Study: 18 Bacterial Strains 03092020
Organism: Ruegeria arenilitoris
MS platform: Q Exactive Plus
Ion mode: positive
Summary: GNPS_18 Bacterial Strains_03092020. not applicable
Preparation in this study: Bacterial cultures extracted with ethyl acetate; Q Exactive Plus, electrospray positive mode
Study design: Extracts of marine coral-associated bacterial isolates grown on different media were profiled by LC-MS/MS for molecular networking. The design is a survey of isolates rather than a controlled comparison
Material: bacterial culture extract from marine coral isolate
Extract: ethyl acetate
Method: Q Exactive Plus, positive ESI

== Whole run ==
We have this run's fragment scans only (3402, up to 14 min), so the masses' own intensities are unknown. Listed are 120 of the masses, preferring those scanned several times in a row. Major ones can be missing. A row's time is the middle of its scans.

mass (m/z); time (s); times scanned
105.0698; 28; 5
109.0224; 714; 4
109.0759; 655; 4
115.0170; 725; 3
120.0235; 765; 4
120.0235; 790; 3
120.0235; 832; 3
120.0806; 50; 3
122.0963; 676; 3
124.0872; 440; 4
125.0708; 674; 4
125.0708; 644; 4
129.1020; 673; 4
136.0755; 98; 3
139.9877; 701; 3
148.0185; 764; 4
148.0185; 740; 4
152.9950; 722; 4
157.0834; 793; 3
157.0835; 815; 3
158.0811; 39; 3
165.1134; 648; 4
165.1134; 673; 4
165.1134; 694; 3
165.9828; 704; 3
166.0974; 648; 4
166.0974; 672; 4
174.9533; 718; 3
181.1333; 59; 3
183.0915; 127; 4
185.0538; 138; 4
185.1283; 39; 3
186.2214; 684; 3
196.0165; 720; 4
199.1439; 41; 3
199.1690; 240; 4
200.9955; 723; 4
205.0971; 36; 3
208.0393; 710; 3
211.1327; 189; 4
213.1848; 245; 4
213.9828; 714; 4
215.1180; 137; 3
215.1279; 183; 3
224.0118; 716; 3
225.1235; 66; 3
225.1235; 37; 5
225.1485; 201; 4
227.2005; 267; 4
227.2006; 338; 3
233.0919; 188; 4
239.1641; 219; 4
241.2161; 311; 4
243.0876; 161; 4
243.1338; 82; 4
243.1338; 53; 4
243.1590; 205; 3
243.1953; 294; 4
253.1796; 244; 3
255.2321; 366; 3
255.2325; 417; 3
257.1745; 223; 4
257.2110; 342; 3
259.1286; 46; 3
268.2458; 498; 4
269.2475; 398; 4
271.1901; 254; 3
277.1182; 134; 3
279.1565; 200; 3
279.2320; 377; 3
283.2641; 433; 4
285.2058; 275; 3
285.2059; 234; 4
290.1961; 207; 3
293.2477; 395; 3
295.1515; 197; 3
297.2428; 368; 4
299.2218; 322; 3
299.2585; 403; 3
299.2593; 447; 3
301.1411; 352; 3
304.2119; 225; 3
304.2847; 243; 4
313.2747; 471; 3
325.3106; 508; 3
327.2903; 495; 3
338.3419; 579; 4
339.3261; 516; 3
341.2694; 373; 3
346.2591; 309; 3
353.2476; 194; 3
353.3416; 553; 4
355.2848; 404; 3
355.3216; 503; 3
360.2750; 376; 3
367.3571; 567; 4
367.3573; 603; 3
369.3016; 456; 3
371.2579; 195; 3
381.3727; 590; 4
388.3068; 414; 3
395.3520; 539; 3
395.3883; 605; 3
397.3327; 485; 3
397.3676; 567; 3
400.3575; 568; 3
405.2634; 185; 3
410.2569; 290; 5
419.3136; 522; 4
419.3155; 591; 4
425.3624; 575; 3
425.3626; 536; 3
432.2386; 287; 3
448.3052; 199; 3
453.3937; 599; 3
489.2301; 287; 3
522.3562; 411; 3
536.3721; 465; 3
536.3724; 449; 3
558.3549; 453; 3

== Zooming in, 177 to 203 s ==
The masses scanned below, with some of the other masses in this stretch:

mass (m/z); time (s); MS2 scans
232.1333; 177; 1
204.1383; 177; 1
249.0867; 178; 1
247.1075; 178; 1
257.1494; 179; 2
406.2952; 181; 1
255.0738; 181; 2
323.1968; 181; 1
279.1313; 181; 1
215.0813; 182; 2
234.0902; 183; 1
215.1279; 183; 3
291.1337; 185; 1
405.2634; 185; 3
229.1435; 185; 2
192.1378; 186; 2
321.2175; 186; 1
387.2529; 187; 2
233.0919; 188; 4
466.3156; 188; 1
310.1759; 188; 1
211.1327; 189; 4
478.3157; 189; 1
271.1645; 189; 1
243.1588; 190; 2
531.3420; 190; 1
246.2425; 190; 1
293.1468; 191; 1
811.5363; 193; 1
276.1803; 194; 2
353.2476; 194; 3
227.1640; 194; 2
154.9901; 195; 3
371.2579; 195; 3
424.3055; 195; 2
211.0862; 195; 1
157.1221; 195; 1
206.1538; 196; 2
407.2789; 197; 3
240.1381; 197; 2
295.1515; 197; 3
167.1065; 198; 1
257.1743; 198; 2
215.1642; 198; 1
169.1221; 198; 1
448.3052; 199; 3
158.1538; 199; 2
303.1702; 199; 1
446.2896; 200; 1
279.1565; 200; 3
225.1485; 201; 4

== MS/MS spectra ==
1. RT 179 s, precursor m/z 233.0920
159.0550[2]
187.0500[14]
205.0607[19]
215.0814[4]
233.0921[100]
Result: [M+H]+ of C12H12N2O3: nalidixic acid, CCn1cc(C(=O)O)c(=O)c2ccc(C)nc21. (p = 0.93). Class: Diazanaphthalenes.
Possible structures for C12H12N2O3 [M+H]+ (probability):
0.93 nalidixic acid, CCn1cc(C(=O)O)c(=O)c2ccc(C)nc21
0.07 something else
Peak formulas, by exact mass:
233.0921 = C12H13N2O3+ precursor
215.0814 = C12H11N2O2+ (loss of H2O)
205.0607 = C10H9N2O3+ (loss of C2H4)
187.0500 = C10H7N2O2+ (loss of C2H6O)
159.0550 = C9H7N2O+ (loss of C3H6O2)

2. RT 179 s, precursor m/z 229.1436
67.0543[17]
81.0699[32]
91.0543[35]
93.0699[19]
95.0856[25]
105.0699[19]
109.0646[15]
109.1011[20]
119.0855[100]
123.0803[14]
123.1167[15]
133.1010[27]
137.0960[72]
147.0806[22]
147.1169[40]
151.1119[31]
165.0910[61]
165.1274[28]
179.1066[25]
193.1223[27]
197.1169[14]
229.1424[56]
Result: Likely formula C12H20O4 ([M+H]+, ion C12H21O4+). (p = 0.98).
Peak formulas, by exact mass:
229.1424 = C12H21O4+ precursor
197.1169 = C11H17O3+ (loss of CH4O)
193.1223 = C12H17O2+ (loss of 2 H2O)
179.1066 = C11H15O2+
165.1274 = C11H17O+ (loss of CH2O2 + H2O)
165.0910 = C10H13O2+
151.1119 = C10H15O+ (loss of C2H6O3)
147.1169 = C11H15+
147.0806 = C10H11O+
137.0960 = C9H13O+ (loss of C3H8O3)
133.1010 = C10H13+
123.1167 = C9H15+
123.0803 = C8H11O+
119.0855 = C9H11+
109.1011 = C8H13+
109.0646 = C7H9O+
105.0699 = C8H9+
95.0856 = C7H11+
93.0699 = C7H9+
91.0543 = C7H7+
81.0699 = C6H9+
67.0543 = C5H7+

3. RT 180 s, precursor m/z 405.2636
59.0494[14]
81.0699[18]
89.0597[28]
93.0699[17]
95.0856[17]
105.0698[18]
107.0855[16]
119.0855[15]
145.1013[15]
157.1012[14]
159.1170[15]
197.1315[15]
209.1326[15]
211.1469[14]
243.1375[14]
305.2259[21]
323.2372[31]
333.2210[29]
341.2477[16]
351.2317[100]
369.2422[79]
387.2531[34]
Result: Likely formula C24H36O5 ([M+H]+, ion C24H37O5+). (p = 0.83).
Possible structures for C24H36O5 [M+H]+ (probability):
0.15 12alpha-hydroxy-3,7-diketocholanic acid, CC(CCC(=O)O)C1CCC2C3C(=O)CC4CC(=O)CCC4(C)C3CC(O)C12C
0.09 3alpha,12alpha-Dihydroxy-6-oxo-5beta-chol-7-en-24-oic Acid, CC(CCC(=O)O)C1CCC2C3=CC(=O)C4CC(O)CCC4(C)C3CC(O)C21C
0.04 6,7-diketolithocholic acid, CC(CCC(=O)O)C1CCC2C3C(=O)C(=O)C4CC(O)CCC4(C)C3CCC12C
0.04 3alpha-Hydroxy-1,7-dioxo-5beta-cholan-24-oic Acid, CC(CCC(=O)O)C1CCC2C3C(=O)CC4CC(O)CC(=O)C4(C)C3CCC12C
0.03 2beta,3beta-Dihydroxy-6-oxo-5alpha-chol-7-en-24-oic acid, CC(CCC(=O)O)C1CCC2C3=CC(=O)C4CC(O)C(O)CC4(C)C3CCC21C
0.65 something else
Peak formulas, by exact mass:
387.2531 = C24H35O4+ (loss of H2O)
369.2422 = C24H33O3+ (loss of 2 H2O)
351.2317 = C24H31O2+ (loss of 3 H2O)
341.2477 = C23H33O2+ (loss of CH2O2 + H2O)
333.2210 = C24H29O+
323.2372 = C23H31O+
305.2259 = C23H29+
243.1375 = C16H19O2+
209.1326 = C16H17+
197.1315 = C15H17+
159.1170 = C12H15+
157.1012 = C12H13+
145.1013 = C11H13+
119.0855 = C9H11+
107.0855 = C8H11+
105.0698 = C8H9+
95.0856 = C7H11+
93.0699 = C7H9+
81.0699 = C6H9+
59.0494 = C3H7O+

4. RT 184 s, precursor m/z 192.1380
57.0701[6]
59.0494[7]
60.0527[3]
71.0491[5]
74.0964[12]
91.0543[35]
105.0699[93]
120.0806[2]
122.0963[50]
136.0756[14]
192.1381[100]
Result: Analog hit: 3-hydroxypentanoyl phenethylamine | CCC(O)CC(=O)NCCc1ccccc1 | [M+H-H2O]+ | delta -12.0000 | -C. That gives C12H18NO+. The scaffold is a hypothesis.
Peak formulas, by exact mass:
192.1381 = C12H18NO+ precursor
136.0756 = C8H10NO+ (loss of C4H8)
122.0963 = C8H12N+ (loss of C4H6O)
105.0699 = C8H9+ (loss of C4H9NO)
91.0543 = C7H7+
74.0964 = C4H12N+
71.0491 = C4H7O+

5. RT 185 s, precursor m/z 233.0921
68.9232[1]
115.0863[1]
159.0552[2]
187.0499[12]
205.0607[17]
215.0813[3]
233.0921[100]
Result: Composition C12H13N2O3+; not identified further. (p = 1.00).
Peak formulas, by exact mass:
233.0921 = C12H13N2O3+ precursor
215.0813 = C12H11N2O2+ (loss of H2O)
205.0607 = C10H9N2O3+ (loss of C2H4)
187.0499 = C10H7N2O2+ (loss of C2H6O)
159.0552 = C9H7N2O+ (loss of C3H6O2)

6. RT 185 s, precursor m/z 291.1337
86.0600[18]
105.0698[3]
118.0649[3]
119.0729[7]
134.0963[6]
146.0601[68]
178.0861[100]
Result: Likely formula C15H18N2O4 ([M+H]+, ion C15H19N2O4+). (p = 0.93). Class: Carboxylic acids and derivatives.
Peak formulas, by exact mass:
178.0861 = C10H12NO2+
146.0601 = C9H8NO+
134.0963 = C9H12N+
86.0600 = C4H8NO+

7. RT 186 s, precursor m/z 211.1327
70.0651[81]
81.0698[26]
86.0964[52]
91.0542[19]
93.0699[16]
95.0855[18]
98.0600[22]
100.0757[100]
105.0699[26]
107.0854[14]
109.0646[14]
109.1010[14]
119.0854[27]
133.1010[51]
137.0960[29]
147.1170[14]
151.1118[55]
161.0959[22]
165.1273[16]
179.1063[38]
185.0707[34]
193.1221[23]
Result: Precursor loses H2O to 193.1221, CH4O to 179.1063, CH2O2 to 165.1273, C2H4O2 to 151.1118. Small ions: 151.1118 C10H15O+, 147.1170 C11H15+, 133.1010 C10H13+, 119.0854 C9H11+, 109.1010 C8H13+, 107.0854 C8H11+, 105.0699 C8H9+, 95.0855 C7H11+, 93.0699 C7H9+, 91.0542 C7H7+, 86.0964 C5H12N+, 81.0698 C6H9+. Possible markers: 91.0542 (benzyl or tropylium), 86.0964 (leucine or isoleucine immonium). Formula: undetermined. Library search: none.

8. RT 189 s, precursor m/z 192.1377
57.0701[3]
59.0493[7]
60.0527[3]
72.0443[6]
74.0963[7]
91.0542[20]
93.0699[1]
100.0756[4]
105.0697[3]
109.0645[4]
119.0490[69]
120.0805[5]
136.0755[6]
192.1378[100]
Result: Level 3: C12H17NO | [M+H]+ | DEET or isomer | CCN(CC)C(=O)c1cccc(C)c1.
Peak formulas, by exact mass:
192.1378 = C12H18NO+ precursor
119.0490 = C8H7O+ (loss of C4H11N)
109.0645 = C7H9O+ (loss of C5H9N)
100.0756 = C5H10NO+ (loss of C7H8)
91.0542 = C7H7+
72.0443 = C3H6NO+

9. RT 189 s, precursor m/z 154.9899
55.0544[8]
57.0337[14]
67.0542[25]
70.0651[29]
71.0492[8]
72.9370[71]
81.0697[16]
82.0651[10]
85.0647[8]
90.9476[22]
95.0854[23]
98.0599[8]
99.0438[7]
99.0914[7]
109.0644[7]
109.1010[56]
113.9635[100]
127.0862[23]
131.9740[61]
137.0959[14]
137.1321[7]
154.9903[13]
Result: Likely iron adduct ion: FeC4H7N2O+. (p = 0.95)

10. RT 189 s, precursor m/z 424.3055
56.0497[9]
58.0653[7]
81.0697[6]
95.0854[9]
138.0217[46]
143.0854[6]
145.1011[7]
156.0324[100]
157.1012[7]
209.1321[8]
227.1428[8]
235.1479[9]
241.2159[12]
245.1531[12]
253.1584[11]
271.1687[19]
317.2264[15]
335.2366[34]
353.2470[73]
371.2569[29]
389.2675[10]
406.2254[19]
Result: Composition C24H42NO5+; not identified further. Much of the strong signal is not assigned to this ion.

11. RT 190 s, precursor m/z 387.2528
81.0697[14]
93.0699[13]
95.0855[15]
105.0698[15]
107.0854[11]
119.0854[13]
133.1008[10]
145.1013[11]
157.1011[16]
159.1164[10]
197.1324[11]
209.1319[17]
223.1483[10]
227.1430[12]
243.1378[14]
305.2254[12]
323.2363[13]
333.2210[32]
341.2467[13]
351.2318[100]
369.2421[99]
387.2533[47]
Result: Elutes with scan 3, and together they fit one molecule, C24H36O5, as [M+H]+ there and [M+H-H2O]+ here. So this ion is probably C24H35O4+.
Peak formulas, by exact mass:
387.2533 = C24H35O4+ precursor
369.2421 = C24H33O3+ (loss of H2O)
351.2318 = C24H31O2+ (loss of 2 H2O)
341.2467 = C23H33O2+ (loss of CH2O2)
333.2210 = C24H29O+ (loss of 3 H2O)
323.2363 = C23H31O+ (loss of CH2O2 + H2O)
305.2254 = C23H29+
243.1378 = C16H19O2+
227.1430 = C16H19O+
223.1483 = C17H19+
209.1319 = C16H17+
197.1324 = C15H17+
159.1164 = C12H15+
157.1011 = C12H13+
145.1013 = C11H13+
133.1008 = C10H13+
119.0854 = C9H11+
107.0854 = C8H11+
105.0698 = C8H9+
95.0855 = C7H11+
93.0699 = C7H9+
81.0697 = C6H9+

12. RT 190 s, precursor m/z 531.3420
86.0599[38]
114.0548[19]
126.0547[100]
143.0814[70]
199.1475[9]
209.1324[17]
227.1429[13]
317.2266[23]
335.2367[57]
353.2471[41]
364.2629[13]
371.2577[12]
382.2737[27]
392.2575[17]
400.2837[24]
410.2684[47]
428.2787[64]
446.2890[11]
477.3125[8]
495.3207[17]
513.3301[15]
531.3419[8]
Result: Ion formula probably C30H47N2O6+. (p = 0.85).
Peak formulas, by exact mass:
531.3419 = C30H47N2O6+ precursor
513.3301 = C30H45N2O5+ (loss of H2O)
495.3207 = C30H43N2O4+ (loss of 2 H2O)
477.3125 = C30H41N2O3+ (loss of 3 H2O)
446.2890 = C26H40NO5+ (loss of C4H7NO)
428.2787 = C26H38NO4+
410.2684 = C26H36NO3+
400.2837 = C25H38NO3+
392.2575 = C23H36O5+•
382.2737 = C25H36NO2+
371.2577 = C24H35O3+
364.2629 = C25H34NO+
353.2471 = C24H33O2+
335.2367 = C24H31O+
227.1429 = C16H19O+
209.1324 = C16H17+
199.1475 = C15H19+
143.0814 = C6H11N2O2+
126.0547 = C6H8NO2+
114.0548 = C5H8NO2+
86.0599 = C4H8NO+

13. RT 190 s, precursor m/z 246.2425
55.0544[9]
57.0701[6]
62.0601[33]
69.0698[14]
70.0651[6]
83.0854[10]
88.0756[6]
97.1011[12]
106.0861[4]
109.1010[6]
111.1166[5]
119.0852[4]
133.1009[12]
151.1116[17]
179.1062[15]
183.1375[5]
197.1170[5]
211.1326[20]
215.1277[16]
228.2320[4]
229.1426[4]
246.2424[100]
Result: Likely formula C14H31NO2 ([M+H]+, ion C14H32NO2+). This scan alone may not settle the call. (p = 0.85).
Peak formulas, by exact mass:
246.2424 = C14H32NO2+ precursor
228.2320 = C14H30NO+ (loss of H2O)
111.1166 = C8H15+
109.1010 = C8H13+
106.0861 = C4H12NO2+
97.1011 = C7H13+
88.0756 = C4H10NO+
83.0854 = C6H11+
70.0651 = C4H8N+
69.0698 = C5H9+
62.0601 = C2H8NO+
57.0701 = C4H9+
55.0544 = C4H7+

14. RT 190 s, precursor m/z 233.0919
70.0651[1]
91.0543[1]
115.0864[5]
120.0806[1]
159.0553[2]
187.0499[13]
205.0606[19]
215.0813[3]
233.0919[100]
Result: Likely nalidixic acid, CCn1cc(C(=O)O)c(=O)c2ccc(C)nc21 (C12H12N2O3, [M+H]+). (p = 0.86). Class: Diazanaphthalenes.
Possible structures for C12H12N2O3 [M+H]+ (probability):
0.86 nalidixic acid, CCn1cc(C(=O)O)c(=O)c2ccc(C)nc21
0.06 1-ethyl-7-methyl-4-oxo-1,8-naphthyridine-2-carboxylic acid, CCn1c(C(=O)O)cc(=O)c2ccc(C)nc21
0.08 something else
Peak formulas, by exact mass:
233.0919 = C12H13N2O3+ precursor
215.0813 = C12H11N2O2+ (loss of H2O)
205.0606 = C10H9N2O3+ (loss of C2H4)
187.0499 = C10H7N2O2+ (loss of C2H6O)
159.0553 = C9H7N2O+ (loss of C3H6O2)
91.0543 = C7H7+
70.0651 = C4H8N+

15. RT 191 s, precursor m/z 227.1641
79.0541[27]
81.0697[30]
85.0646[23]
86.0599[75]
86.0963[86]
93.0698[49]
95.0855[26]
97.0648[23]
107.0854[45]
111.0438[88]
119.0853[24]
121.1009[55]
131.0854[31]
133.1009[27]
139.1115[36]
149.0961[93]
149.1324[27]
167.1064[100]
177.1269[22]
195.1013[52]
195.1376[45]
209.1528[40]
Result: Precursor loses H2O to 209.1528, CH4O to 195.1376. Small ions: 149.1324 C11H17+, 121.1009 C9H13+, 107.0854 C8H11+, 97.0648 C6H9O+, 95.0855 C7H11+, 93.0698 C7H9+, 81.0697 C6H9+, 79.0541 C6H7+. Formula: undetermined. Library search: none.

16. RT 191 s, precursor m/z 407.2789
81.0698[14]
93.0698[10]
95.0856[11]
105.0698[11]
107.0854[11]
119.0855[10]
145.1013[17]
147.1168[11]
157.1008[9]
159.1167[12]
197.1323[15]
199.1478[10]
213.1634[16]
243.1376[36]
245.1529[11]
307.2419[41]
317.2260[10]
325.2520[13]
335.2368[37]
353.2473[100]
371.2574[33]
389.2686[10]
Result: [M+H]+ of 3-alpha-7-beta-12-keto (C24H38O5); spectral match. CC(CCC(=O)O)C1CCC2C3C(O)CC4CC(O)CCC4(C)C3CC(=O)C12C Regioisomers cannot be ruled out by MS2.
Peak formulas, by exact mass:
389.2686 = C24H37O4+ (loss of H2O)
371.2574 = C24H35O3+ (loss of 2 H2O)
353.2473 = C24H33O2+ (loss of 3 H2O)
335.2368 = C24H31O+
325.2520 = C23H33O+
317.2260 = C24H29+
307.2419 = C23H31+
245.1529 = C16H21O2+
213.1634 = C16H21+
199.1478 = C15H19+
197.1323 = C15H17+
159.1167 = C12H15+
157.1008 = C12H13+
147.1168 = C11H15+
145.1013 = C11H13+
119.0855 = C9H11+
107.0854 = C8H11+
105.0698 = C8H9+
95.0856 = C7H11+
93.0698 = C7H9+
81.0698 = C6H9+

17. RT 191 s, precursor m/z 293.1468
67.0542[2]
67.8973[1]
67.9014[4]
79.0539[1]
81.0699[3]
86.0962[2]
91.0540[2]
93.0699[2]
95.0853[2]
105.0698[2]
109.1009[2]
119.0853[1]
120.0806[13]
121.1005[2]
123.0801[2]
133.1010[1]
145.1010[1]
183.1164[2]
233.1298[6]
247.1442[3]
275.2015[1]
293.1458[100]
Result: Small ions: 133.1010 C10H13+, 121.1005 C9H13+, 120.0806 C8H10N+, 119.0853 C9H11+, 109.1009 C8H13+, 105.0698 C8H9+, 95.0853 C7H11+, 93.0699 C7H9+, 91.0540 C7H7+, 86.0962 C5H12N+, 81.0699 C6H9+, 79.0539 C6H7+, 67.0542 C5H7+. Possible markers: 120.0806 (phenylalanine immonium), 91.0540 (benzyl or tropylium). Formula: undetermined. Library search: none.

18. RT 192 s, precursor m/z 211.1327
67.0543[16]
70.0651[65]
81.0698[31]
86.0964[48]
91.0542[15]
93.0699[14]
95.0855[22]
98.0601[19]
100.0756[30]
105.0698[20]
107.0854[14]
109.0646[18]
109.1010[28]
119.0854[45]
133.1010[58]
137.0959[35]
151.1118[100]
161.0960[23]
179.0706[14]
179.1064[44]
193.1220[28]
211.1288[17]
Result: Precursor loses H2O to 193.1220, CH4O to 179.1064, C2H4O2 to 151.1118. Small ions: 151.1118 C10H15O+, 133.1010 C10H13+, 119.0854 C9H11+, 109.1010 C8H13+, 107.0854 C8H11+, 105.0698 C8H9+, 95.0855 C7H11+, 93.0699 C7H9+, 91.0542 C7H7+, 86.0964 C5H12N+, 81.0698 C6H9+, 67.0543 C5H7+. Possible markers: 91.0542 (benzyl or tropylium), 86.0964 (leucine or isoleucine immonium). Formula: undetermined. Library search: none.

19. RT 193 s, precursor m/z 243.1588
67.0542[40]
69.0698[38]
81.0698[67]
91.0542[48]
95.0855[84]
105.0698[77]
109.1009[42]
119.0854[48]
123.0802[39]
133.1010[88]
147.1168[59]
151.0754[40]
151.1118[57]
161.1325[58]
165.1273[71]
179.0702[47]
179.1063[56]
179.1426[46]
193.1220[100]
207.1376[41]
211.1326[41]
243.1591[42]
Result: Likely formula C13H22O4 ([M+H]+, ion C13H23O4+). (p = 0.73).
Peak formulas, by exact mass:
243.1591 = C13H23O4+ precursor
211.1326 = C12H19O3+ (loss of CH4O)
207.1376 = C13H19O2+ (loss of 2 H2O)
193.1220 = C12H17O2+
179.1426 = C12H19O+ (loss of CH2O2 + H2O)
179.1063 = C11H15O2+
165.1273 = C11H17O+ (loss of C2H6O3)
161.1325 = C12H17+
151.1118 = C10H15O+ (loss of C3H8O3)
147.1168 = C11H15+
133.1010 = C10H13+
123.0802 = C8H11O+
119.0854 = C9H11+
109.1009 = C8H13+
105.0698 = C8H9+
95.0855 = C7H11+
91.0542 = C7H7+
81.0698 = C6H9+
69.0698 = C5H9+
67.0542 = C5H7+

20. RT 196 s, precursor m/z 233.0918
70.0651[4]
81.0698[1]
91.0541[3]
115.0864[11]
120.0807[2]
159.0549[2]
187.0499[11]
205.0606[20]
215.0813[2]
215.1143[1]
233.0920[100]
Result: Likely nalidixic acid, CCn1cc(C(=O)O)c(=O)c2ccc(C)nc21 (C12H12N2O3, [M+H]+). (p = 0.86). Class: Diazanaphthalenes.
Possible structures for C12H12N2O3 [M+H]+ (probability):
0.86 nalidixic acid, CCn1cc(C(=O)O)c(=O)c2ccc(C)nc21
0.06 1-ethyl-7-methyl-4-oxo-1,8-naphthyridine-2-carboxylic acid, CCn1c(C(=O)O)cc(=O)c2ccc(C)nc21
0.08 something else
Peak formulas, by exact mass:
233.0920 = C12H13N2O3+ precursor
215.0813 = C12H11N2O2+ (loss of H2O)
205.0606 = C10H9N2O3+ (loss of C2H4)
187.0499 = C10H7N2O2+ (loss of C2H6O)
159.0549 = C9H7N2O+ (loss of C3H6O2)
120.0807 = C8H10N+
91.0541 = C7H7+
70.0651 = C4H8N+

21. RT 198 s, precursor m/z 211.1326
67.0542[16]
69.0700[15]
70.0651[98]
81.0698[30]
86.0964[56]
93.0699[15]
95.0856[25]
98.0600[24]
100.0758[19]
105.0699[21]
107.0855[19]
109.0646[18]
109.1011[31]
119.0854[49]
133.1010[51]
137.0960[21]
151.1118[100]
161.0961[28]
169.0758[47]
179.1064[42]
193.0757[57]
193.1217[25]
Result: Precursor loses H2O to 193.1217, CH4O to 179.1064, C2H4O2 to 151.1118. Small ions: 151.1118 C10H15O+, 133.1010 C10H13+, 119.0854 C9H11+, 109.1011 C8H13+, 107.0855 C8H11+, 105.0699 C8H9+, 95.0856 C7H11+, 93.0699 C7H9+, 86.0964 C5H12N+, 81.0698 C6H9+, 69.0700 C5H9+, 67.0542 C5H7+. Possible markers: 86.0964 (leucine or isoleucine immonium). Formula: undetermined. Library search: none.

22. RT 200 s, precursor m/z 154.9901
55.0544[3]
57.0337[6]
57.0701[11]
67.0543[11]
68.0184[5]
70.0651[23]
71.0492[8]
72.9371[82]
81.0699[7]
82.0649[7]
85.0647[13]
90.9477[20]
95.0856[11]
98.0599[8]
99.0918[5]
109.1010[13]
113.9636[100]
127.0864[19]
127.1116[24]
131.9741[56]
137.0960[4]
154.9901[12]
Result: Likely iron adduct ion: FeC4H7N2O+. (p = 0.96)

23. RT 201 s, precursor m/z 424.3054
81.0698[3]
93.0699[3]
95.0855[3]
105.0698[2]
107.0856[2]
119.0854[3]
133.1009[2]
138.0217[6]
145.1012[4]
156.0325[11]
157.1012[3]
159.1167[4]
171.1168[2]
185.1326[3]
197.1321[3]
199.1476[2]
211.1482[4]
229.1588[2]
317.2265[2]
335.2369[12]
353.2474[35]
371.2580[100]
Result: Elutes with scan 16, and the two masses fit one molecule, C24H38O5, as [M+H]+ there and [M+NH4]+ here. The ion is then C24H42NO5+.
Peak formulas, by exact mass:
371.2580 = C24H35O3+ (loss of 2 H2O + NH3)
353.2474 = C24H33O2+
335.2369 = C24H31O+

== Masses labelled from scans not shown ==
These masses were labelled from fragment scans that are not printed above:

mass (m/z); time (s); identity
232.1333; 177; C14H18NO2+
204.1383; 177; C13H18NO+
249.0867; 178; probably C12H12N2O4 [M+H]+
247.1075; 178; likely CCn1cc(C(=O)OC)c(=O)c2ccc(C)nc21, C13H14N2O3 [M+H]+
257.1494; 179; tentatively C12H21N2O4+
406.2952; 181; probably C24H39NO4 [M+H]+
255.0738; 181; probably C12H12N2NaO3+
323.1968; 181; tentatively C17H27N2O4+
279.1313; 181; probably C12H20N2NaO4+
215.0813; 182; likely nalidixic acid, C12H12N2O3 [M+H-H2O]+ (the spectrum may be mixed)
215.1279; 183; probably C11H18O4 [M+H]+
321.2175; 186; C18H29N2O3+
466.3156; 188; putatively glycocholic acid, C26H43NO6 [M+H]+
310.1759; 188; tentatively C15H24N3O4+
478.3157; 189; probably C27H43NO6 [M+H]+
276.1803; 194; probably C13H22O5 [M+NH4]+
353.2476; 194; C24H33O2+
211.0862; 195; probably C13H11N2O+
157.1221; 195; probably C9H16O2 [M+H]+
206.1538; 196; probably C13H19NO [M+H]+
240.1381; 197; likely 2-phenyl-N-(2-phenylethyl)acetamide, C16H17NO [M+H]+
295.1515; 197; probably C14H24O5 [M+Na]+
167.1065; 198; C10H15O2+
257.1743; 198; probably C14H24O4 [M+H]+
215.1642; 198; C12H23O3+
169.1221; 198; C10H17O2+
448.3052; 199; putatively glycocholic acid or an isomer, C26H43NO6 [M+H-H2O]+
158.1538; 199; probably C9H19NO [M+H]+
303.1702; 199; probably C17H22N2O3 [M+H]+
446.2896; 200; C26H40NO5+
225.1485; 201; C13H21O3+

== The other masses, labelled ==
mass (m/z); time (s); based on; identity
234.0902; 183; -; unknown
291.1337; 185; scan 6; probably C15H18N2O4 [M+H]+
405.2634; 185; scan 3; probably C24H36O5 [M+H]+
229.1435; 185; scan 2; probably C12H20O4 [M+H]+
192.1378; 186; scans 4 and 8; tentatively DEET or an isomer, C12H17NO [M+H]+
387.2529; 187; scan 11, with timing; probably [M+H-H2O]+ of the molecule that gives 405.2634 (C24H36O5)
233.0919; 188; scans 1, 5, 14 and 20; nalidixic acid, C12H12N2O3 [M+H]+
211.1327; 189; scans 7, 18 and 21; unknown
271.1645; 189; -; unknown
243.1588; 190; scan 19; probably C13H22O4 [M+H]+
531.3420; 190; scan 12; tentatively C30H47N2O6+
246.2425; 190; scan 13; probably C14H31NO2 [M+H]+
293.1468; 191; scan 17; unknown
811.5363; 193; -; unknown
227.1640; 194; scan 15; unknown
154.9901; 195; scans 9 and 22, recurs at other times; probably an iron adduct ion (perhaps background, or a peak's tail)
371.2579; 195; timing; probably [M+H-2H2O]+ of the molecule that gives 407.2789 (putatively 3-alpha-7-beta-12-keto)
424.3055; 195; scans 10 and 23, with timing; probably [M+NH4]+ of the molecule that gives 407.2789 (putatively 3-alpha-7-beta-12-keto)
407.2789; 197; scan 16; putatively 3-alpha-7-beta-12-keto, C24H38O5 [M+H]+
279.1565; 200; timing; probably [M+Na]+ of the molecule that gives 257.1743 (C14H24O4)

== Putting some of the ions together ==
- At 185 s, 2 masses probably come from one molecule, C24H36O5: 405.2634 [M+H]+ and 387.2529 [M+H-H2O]+.
- At 197 s, 3 masses probably come from one molecule, putatively 3-alpha-7-beta-12-keto (C24H38O5): 407.2789 [M+H]+, 424.3055 [M+NH4]+ and 371.2579 [M+H-2H2O]+.
- At 198 s, 2 masses probably come from one molecule, C14H24O4: 257.1743 [M+H]+ and 279.1565 [M+Na]+.